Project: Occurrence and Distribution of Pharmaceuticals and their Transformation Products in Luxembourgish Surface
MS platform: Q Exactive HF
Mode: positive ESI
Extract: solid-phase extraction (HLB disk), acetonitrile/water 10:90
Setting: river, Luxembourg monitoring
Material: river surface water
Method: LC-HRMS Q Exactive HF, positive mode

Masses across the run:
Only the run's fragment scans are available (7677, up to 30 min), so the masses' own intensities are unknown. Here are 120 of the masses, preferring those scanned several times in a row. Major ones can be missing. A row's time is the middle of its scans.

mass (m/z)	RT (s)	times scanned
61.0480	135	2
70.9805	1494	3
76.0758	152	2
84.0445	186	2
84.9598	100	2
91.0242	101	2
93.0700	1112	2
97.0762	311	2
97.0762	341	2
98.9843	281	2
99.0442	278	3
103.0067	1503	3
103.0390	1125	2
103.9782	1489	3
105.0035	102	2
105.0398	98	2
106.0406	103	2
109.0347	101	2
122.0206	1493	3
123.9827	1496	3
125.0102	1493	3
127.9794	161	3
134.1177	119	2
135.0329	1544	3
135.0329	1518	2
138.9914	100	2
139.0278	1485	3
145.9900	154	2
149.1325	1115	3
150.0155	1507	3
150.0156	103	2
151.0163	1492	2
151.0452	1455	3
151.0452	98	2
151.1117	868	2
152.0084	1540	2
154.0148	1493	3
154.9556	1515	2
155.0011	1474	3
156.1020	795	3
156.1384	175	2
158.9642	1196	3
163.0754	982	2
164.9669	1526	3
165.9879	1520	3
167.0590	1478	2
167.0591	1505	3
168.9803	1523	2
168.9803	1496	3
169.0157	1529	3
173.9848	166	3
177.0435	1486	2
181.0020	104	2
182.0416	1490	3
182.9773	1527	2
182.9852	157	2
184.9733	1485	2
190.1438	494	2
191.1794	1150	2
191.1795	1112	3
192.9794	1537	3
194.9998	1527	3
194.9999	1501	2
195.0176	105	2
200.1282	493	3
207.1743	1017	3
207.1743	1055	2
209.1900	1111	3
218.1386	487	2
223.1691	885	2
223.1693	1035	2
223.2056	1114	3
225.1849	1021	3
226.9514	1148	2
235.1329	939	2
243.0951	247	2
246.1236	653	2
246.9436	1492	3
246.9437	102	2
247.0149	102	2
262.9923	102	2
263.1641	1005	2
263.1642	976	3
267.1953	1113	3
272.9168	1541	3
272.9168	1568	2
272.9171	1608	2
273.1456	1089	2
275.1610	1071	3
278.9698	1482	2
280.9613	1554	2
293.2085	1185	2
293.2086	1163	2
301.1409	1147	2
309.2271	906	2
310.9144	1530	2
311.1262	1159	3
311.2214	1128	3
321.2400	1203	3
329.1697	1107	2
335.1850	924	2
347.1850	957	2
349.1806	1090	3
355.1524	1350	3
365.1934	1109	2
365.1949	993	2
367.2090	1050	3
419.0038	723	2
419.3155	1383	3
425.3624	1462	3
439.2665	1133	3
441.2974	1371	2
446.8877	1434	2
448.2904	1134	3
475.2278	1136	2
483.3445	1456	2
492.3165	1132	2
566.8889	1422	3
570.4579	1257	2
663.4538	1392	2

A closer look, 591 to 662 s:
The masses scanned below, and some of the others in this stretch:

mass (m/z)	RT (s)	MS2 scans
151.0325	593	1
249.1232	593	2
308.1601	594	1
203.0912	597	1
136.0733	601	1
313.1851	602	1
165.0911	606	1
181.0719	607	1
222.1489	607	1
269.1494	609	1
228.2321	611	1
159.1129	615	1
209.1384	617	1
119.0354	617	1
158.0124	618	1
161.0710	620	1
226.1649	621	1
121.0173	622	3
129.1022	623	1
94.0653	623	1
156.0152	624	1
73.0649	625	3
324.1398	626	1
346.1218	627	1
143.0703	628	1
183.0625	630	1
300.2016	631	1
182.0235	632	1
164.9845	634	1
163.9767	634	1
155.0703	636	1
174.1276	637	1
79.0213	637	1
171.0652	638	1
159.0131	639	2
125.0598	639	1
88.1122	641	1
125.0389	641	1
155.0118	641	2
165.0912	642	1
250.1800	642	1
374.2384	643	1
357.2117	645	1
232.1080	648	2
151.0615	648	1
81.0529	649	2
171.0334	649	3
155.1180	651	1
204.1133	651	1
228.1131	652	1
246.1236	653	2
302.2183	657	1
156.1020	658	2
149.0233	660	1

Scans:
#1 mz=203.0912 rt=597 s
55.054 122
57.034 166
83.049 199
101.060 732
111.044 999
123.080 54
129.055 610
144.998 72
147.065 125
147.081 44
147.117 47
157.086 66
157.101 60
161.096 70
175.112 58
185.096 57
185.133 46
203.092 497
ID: Composition C9H15O5+; not identified further.
Annotated peaks: 55.054 C4H7+; 57.034 C3H5O+; 83.049 C5H7O+; 101.060 C5H9O2+; 111.044 C6H7O2+ loss of C3H8O3; 123.080 C8H11O+ loss of CH4O4; 129.055 C6H9O3+ loss of C3H6O2; 147.065 C6H11O4+ loss of C3H4O; 157.086 C8H13O3+ loss of CH2O2; 203.092 C9H15O5+ (precursor)
Candidates, with the chance of each: 6-(2,3-dihydroxypropoxy)-6-oxohexanoic acid, O=C(O)CCCCC(=O)OCC(O)CO as [M+H-H2O]+: 9%; 6-(oxiran-2-ylmethoxy)-6-oxohexanoic acid, O=C(O)CCCCC(=O)OCC1CO1 as [M+H]+: 3%; O=C1CCCCC(=O)OCC(O)CO1 as [M+H]+ (in silico): 3%; other: 85%

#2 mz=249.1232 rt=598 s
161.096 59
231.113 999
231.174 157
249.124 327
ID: C13H17N2O3+; most likely C13H16N2O3 as [M+H]+. No structure assigned.
Annotated peaks: 161.096 C11H13O+ loss of C2H4N2O2; 231.113 C13H15N2O2+ loss of H2O; 249.124 C13H17N2O3+ (precursor)
Candidates for C13H16N2O3 [M+H]+, with the chance of each: CC1=C(N2CC2)C(=O)C(CCO)=C(N2CC2)C1=O: 7%; Cc1c(CO)c2c(n1C)C(=O)C=C(N(C)C)C2=O: 7%; other: 86%

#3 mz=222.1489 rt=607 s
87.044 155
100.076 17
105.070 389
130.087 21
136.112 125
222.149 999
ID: Composition C13H20NO2+; not identified further.
Annotated peaks: 87.044 C4H7O2+; 100.076 C5H10NO+; 105.070 C8H9+; 130.087 C6H12NO2+ loss of C7H8; 136.112 C9H14N+ loss of C4H6O2; 222.149 C13H20NO2+ (precursor)

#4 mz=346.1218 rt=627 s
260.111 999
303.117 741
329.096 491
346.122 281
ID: Level 4: C17H19N3O3S | [M+H]+.
Annotated peaks: 260.111 C15H18NOS+ loss of C2H2N2O2; 303.117 C16H19N2O2S+ loss of HNCO; 329.096 C17H17N2O3S+ loss of NH3; 346.122 C17H20N3O3S+ (precursor)

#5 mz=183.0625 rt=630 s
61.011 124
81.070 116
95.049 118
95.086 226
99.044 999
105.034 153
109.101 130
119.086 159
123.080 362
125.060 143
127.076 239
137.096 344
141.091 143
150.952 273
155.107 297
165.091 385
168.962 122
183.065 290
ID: By mass alone: 127.076 C7H11O2+, 99.044 C5H7O2+, 81.070 C6H9+. No confident formula. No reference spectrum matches.

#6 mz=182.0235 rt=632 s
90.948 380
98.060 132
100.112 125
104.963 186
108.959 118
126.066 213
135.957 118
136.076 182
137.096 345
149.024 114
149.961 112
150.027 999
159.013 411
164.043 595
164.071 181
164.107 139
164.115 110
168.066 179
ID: Probably not a sample metabolite as such: iron adduct ion, FeC4H14O4+. This scan alone may not settle the call.

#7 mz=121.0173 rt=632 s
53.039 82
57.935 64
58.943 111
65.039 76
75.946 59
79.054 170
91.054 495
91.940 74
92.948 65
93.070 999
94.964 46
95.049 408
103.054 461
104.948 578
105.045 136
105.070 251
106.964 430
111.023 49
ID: No confident formula. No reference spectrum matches.

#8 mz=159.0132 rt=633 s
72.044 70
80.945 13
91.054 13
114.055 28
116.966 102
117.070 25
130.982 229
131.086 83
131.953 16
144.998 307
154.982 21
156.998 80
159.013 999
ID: Precursor loses C2H4 to 130.982, C3H6 to 116.966. No confident formula. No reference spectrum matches.

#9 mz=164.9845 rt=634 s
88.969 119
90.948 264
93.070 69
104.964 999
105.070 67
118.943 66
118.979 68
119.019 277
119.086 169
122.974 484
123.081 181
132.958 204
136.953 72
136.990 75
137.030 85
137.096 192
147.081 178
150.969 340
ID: Probably not a sample metabolite as such: iron adduct ion, FeC3H9O4+. This scan alone may not settle the call.

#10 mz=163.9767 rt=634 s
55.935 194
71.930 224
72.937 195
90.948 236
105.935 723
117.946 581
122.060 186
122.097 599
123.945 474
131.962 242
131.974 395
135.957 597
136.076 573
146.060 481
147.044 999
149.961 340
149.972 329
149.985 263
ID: Reads as inorganic or metal-containing ion.

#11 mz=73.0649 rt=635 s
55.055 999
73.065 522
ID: C4H9O+; most likely C4H8O as [M+H]+. No structure assigned. Class: Organooxygen compounds.
Annotated peaks: 55.055 C4H7+ loss of H2O; 73.065 C4H9O+ (precursor)
Candidates for C4H8O [M+H]+, with the chance of each: Butanone, CCC(C)=O: 47%; 2-methylpropanal, CC(C)C=O: 11%; other: 42%

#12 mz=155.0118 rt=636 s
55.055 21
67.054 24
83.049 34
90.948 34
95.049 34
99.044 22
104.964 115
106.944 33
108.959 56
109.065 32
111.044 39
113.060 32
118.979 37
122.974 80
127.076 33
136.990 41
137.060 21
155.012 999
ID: Probably not a sample metabolite as such: iron adduct ion, FeCH11N2O3+.

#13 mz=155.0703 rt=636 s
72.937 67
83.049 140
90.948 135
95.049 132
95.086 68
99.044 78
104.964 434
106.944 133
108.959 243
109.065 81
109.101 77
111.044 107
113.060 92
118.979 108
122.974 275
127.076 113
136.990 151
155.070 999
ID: Ion formula probably C8H11O3+. This scan alone may not settle the call.

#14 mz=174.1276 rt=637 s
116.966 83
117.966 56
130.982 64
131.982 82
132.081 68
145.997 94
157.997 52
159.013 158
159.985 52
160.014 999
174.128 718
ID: Ion formula probably C12H16N+. This spectrum alone may not be enough to confirm it. Much of the strong signal is not assigned to this ion.

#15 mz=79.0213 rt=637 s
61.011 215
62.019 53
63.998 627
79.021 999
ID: Best structure, with high confidence: Dimethyl sulfoxide, C[S+](C)[O-] (C2H6OS, [M+H]+).
Annotated peaks: 61.011 C2H5S+ loss of H2O; 79.021 C2H7OS+ (precursor)
Candidates for C2H6OS [M+H]+, with the chance of each: Dimethyl sulfoxide, C[S+](C)[O-]: 90%; other: 10%

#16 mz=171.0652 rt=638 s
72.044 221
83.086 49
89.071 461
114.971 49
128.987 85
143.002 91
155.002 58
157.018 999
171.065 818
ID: Ion formula probably C8H11O4+. Another ion of the same compound would help confirm this. Much of the strong signal is not assigned to this ion.

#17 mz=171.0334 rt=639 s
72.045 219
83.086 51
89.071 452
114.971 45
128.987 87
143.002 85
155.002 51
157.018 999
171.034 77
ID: Probably not a sample metabolite as such: calcium adduct ion, CaC7H10NNa+.

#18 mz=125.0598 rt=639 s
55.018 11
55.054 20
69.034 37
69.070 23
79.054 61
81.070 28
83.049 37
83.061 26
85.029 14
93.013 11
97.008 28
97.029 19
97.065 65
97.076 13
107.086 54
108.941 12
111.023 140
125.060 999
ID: Composition C7H9O2+; not identified further.
Annotated peaks: 55.018 C3H3O+ loss of C4H6O; 55.054 C4H7+ loss of C3H2O2; 69.034 C4H5O+ loss of C3H4O; 69.070 C5H9+ loss of C2O2; 79.054 C6H7+ loss of CH2O2; 81.070 C6H9+ loss of CO2; 83.049 C5H7O+ loss of C2H2O; 85.029 C4H5O2+ loss of C3H4; 97.029 C5H5O2+ loss of C2H4; 97.065 C6H9O+ loss of CO; 125.060 C7H9O2+ (precursor)

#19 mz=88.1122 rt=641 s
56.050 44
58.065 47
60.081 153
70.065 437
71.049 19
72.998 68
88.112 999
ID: C5H14N+; most likely C5H13N as [M+H]+. No structure assigned.

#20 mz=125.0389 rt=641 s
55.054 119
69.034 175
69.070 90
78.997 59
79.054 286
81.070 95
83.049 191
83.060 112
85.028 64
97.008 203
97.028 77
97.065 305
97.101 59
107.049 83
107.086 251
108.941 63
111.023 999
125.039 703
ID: Precursor loses C2H4 to 97.008. No confident formula. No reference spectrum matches.

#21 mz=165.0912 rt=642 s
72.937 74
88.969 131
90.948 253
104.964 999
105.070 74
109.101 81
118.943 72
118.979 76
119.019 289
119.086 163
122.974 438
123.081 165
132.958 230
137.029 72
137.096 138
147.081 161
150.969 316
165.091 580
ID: Ion formula probably C10H13O2+. Much of the strong signal is not assigned to this ion.

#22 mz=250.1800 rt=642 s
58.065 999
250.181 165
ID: Tentatively N,O-Desmethyltramadol, CN(C)CC1CCCCC1(O)c1cccc(O)c1 (C15H23NO2, [M+H]+).
Annotated peaks: 58.065 C3H8N+; 250.181 C15H24NO2+ (precursor)
Candidates for C15H23NO2 [M+H]+, with the chance of each: N,O-Desmethyltramadol, CN(C)CC1CCCCC1(O)c1cccc(O)c1: 56%; COc1cccc(C2(O)CCCC2CN(C)C)c1: 4%; other: 40%

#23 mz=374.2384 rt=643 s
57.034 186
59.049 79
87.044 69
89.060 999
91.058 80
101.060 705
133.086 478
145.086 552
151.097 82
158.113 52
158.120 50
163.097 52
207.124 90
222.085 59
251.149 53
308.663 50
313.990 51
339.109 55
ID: Tentatively 1,3-bis[2-[2-(2-hydroxyethoxy)ethoxy]ethoxy]propan-2-ol, OCCOCCOCCOCC(O)COCCOCCOCCO or a related isomer (C15H32O9, [M+NH4]+). Class: Glycerolipids.
Annotated peaks: 57.034 C3H5O+; 59.049 C3H7O+; 87.044 C4H7O2+; 89.060 C4H9O2+; 101.060 C5H9O2+; 133.086 C6H13O3+; 145.086 C7H13O3+; 151.097 C6H15O4+; 163.097 C7H15O4+
Candidates for C15H32O9 [M+NH4]+, with the chance of each: 1,3-bis[2-[2-(2-hydroxyethoxy)ethoxy]ethoxy]propan-2-ol, OCCOCCOCCOCC(O)COCCOCCOCCO: 32%; OCCOCCOCC(COCCOCCO)OCCOCCO: 7%; OCCOCCOCCOCCOCCOCCOCC(O)CO: 4%; other: 57%

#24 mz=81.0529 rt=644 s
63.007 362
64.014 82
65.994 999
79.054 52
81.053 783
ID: Ion formula probably C5H6N+. The selected precursor is its M+1 isotope peak.

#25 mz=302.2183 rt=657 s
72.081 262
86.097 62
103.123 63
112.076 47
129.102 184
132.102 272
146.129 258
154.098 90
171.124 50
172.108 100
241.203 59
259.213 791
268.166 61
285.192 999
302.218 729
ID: Ion formula probably C13H28N5O3+. Class: Carboxylic acids and derivatives.
Annotated peaks: 72.081 C4H10N+; 86.097 C5H12N+; 103.123 C5H15N2+; 112.076 C6H10NO+; 129.102 C6H13N2O+; 132.102 C6H14NO2+; 146.129 C6H16N3O+; 154.098 C7H12N3O+; 171.124 C7H15N4O+; 172.108 C7H14N3O2+; 241.203 C12H25N4O+ loss of CH3NO2; 259.213 C12H27N4O2+ loss of HNCO; 285.192 C13H25N4O3+ loss of NH3; 302.218 C13H28N5O3+ (precursor)

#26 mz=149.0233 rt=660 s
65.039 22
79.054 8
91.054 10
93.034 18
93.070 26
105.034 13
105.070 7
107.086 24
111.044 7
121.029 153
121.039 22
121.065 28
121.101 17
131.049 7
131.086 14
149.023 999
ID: Composition C8H5O3+; not identified further.
Annotated peaks: 65.039 C5H5+ loss of C3O3; 93.034 C6H5O+ loss of C2O2; 105.034 C7H5O+ loss of CO2; 121.029 C7H5O2+ loss of CO; 149.023 C8H5O3+ (precursor)

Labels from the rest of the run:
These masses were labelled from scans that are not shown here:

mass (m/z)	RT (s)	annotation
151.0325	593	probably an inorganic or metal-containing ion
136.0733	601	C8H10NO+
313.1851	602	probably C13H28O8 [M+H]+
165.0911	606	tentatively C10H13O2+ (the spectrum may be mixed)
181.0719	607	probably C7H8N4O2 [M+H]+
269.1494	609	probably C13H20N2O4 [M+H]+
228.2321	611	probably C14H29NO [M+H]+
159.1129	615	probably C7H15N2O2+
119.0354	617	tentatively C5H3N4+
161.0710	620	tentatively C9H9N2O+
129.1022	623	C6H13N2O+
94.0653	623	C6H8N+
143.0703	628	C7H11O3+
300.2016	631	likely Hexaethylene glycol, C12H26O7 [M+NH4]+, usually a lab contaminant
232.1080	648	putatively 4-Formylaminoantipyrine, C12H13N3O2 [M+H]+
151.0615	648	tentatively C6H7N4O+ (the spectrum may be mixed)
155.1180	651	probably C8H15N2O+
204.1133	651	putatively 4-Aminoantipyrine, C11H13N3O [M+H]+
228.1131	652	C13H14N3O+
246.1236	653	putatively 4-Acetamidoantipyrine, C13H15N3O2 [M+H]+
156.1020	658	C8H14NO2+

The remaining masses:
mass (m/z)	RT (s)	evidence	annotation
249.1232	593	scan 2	probably C13H16N2O3 [M+H]+
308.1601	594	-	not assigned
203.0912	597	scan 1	C9H15O5+
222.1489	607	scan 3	C13H20NO2+
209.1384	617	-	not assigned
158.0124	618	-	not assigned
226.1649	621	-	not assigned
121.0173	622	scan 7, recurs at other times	not assigned (perhaps background, or a peak's tail)
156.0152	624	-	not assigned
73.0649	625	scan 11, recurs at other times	probably C4H8O [M+H]+ (perhaps background, or a peak's tail)
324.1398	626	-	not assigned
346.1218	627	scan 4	probably C17H19N3O3S [M+H]+
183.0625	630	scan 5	not assigned
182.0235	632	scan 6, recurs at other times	probably an iron adduct ion (perhaps background, or a peak's tail)
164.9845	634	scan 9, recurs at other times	probably an iron adduct ion (perhaps background, or a peak's tail)
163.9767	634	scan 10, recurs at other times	probably an inorganic or metal-containing ion (perhaps background, or a peak's tail)
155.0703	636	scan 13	tentatively C8H11O3+
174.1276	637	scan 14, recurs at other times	tentatively C12H16N+ (the spectrum may be mixed) (perhaps background, or a peak's tail)
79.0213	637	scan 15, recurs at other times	Dimethyl sulfoxide, C2H6OS [M+H]+, usually a lab contaminant (perhaps background, or a peak's tail)
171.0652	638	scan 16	tentatively C8H11O4+ (the spectrum may be mixed)
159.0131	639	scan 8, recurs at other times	not assigned (perhaps background, or a peak's tail)
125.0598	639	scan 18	C7H9O2+
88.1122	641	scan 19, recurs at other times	probably C5H13N [M+H]+ (perhaps background, or a peak's tail)
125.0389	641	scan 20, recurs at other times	not assigned (perhaps background, or a peak's tail)
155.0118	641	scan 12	probably an iron adduct ion
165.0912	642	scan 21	tentatively C10H13O2+ (the spectrum may be mixed)
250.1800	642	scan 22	tentatively N,O-Desmethyltramadol, C15H23NO2 [M+H]+
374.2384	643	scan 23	tentatively 1,3-bis[2-[2-(2-hydroxyethoxy)ethoxy]ethoxy]propan-2-ol or an isomer, C15H32O9 [M+NH4]+, usually a lab contaminant
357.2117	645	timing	probably [M+H]+ of the molecule that gives 374.2384 (C15H32O9), usually a lab contaminant
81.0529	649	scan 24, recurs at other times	perhaps an isotope peak of C5H6N+ (perhaps background, or a peak's tail)
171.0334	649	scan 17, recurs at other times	probably a calcium adduct ion (perhaps background, or a peak's tail)
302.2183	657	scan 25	tentatively C13H28N5O3+
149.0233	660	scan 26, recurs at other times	C8H5O3+ (perhaps background, or a peak's tail)

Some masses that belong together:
- At 643 s, 2 masses probably come from one molecule, tentatively 1,3-bis[2-[2-(2-hydroxyethoxy)ethoxy]ethoxy]propan-2-ol or an isomer (C15H32O9), usually a lab contaminant: 374.2384 [M+NH4]+ and 357.2117 [M+H]+.